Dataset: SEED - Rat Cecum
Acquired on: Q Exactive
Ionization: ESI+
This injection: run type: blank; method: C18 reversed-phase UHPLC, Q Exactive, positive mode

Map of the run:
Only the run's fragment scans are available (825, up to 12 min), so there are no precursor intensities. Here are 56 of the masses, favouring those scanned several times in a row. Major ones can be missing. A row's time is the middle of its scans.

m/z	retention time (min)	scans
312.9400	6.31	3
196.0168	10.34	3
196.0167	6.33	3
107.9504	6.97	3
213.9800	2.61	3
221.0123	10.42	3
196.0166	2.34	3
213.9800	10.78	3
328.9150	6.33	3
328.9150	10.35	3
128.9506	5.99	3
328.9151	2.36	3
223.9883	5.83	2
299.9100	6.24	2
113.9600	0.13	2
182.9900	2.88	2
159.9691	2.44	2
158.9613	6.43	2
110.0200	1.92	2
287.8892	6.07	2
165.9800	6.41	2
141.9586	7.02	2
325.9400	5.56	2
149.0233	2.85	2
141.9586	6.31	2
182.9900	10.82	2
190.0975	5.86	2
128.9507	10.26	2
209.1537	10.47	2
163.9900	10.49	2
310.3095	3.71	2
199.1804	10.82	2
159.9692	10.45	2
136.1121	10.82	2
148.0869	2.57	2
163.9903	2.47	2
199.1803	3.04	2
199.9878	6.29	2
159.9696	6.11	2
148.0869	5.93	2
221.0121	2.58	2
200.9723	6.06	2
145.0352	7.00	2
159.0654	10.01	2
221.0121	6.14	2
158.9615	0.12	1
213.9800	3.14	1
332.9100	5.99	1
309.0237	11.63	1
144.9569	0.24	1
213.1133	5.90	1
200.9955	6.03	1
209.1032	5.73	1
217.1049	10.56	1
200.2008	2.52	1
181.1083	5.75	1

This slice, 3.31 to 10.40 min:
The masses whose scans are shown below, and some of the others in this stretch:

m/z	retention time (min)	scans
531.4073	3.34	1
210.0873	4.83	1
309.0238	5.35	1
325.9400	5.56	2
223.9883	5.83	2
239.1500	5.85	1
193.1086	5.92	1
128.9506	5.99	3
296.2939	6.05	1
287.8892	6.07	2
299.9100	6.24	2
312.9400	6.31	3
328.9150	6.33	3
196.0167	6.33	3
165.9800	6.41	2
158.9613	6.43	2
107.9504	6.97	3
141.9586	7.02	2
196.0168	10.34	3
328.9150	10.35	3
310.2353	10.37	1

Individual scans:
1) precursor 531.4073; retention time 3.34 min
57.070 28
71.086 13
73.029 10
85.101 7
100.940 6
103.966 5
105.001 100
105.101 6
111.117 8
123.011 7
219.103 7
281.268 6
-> Likely CCCCCCCCCCCCOC(=O)CCSCCC(=O)OCCCCCCC(O)CCCCC or a close isomer (C30H58O5S, [M+H]+). (p = 0.83). Likely class: Carboxylic acids and derivatives.
Annotated peaks: 57.070 C4H9+ | 71.086 C5H11+ | 73.029 C3H5O2+ | 85.101 C6H13+ | 105.001 C3H5O2S+ | 111.117 C8H15+ | 123.011 C3H7O3S+

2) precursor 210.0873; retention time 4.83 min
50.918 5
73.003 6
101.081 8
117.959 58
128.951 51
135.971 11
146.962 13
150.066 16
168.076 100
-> Likely formula C9H11N3O3 ([M+H]+, ion C9H12N3O3+). Much of the strong signal is not assigned to this ion.

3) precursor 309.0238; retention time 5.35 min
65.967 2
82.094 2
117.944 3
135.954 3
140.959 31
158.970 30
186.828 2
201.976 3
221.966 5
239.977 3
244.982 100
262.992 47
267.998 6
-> Reads as inorganic or metal-containing ion. (p = 0.80)

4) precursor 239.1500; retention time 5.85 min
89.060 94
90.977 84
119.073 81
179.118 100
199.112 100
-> Best ion formula, uncertain: C10H23O6+. A better scan would help confirm this.

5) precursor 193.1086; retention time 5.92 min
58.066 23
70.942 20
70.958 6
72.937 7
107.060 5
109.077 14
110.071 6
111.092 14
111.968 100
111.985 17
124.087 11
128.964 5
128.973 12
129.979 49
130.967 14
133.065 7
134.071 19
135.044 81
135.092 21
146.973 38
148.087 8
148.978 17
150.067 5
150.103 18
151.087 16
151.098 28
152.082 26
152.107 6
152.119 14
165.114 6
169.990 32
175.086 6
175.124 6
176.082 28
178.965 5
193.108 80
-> Best ion formula, uncertain: C9H13N4O+. This ion alone may not settle the call.

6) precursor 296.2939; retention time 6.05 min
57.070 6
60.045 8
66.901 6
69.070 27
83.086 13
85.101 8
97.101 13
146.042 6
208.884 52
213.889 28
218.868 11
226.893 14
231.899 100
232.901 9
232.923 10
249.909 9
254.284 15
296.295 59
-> Neutral losses: C2H2O to 254.284.

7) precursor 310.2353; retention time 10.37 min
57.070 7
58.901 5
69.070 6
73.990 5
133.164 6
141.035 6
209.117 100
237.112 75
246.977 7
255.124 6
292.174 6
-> The ion is C16H33NNaO3+. This ion alone may not settle the call. Much of the strong signal is not assigned to this ion.

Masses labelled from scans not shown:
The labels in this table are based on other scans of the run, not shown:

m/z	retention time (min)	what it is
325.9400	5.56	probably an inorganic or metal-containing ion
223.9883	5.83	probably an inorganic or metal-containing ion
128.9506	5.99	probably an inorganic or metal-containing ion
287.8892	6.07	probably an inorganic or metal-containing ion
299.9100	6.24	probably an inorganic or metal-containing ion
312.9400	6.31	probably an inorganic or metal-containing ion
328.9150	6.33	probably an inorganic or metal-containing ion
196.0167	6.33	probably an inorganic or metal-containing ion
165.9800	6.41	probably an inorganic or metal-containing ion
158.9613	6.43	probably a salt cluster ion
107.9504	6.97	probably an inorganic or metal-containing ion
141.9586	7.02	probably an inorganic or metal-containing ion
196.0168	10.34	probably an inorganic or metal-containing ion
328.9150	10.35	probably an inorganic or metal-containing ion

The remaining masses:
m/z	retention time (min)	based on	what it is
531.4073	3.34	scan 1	likely CCCCCCCCCCCCOC(=O)CCSCCC(=O)OCCCCCCC(O)CCCCC or an isomer, C30H58O5S [M+H]+, usually a lab contaminant
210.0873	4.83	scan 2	probably C9H11N3O3 [M+H]+ (the spectrum may be mixed)
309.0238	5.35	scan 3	probably an inorganic or metal-containing ion
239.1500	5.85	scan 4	tentatively C10H23O6+
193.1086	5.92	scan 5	tentatively C9H13N4O+
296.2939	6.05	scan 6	not assigned
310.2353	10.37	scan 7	probably C16H33NNaO3+ (the spectrum may be mixed)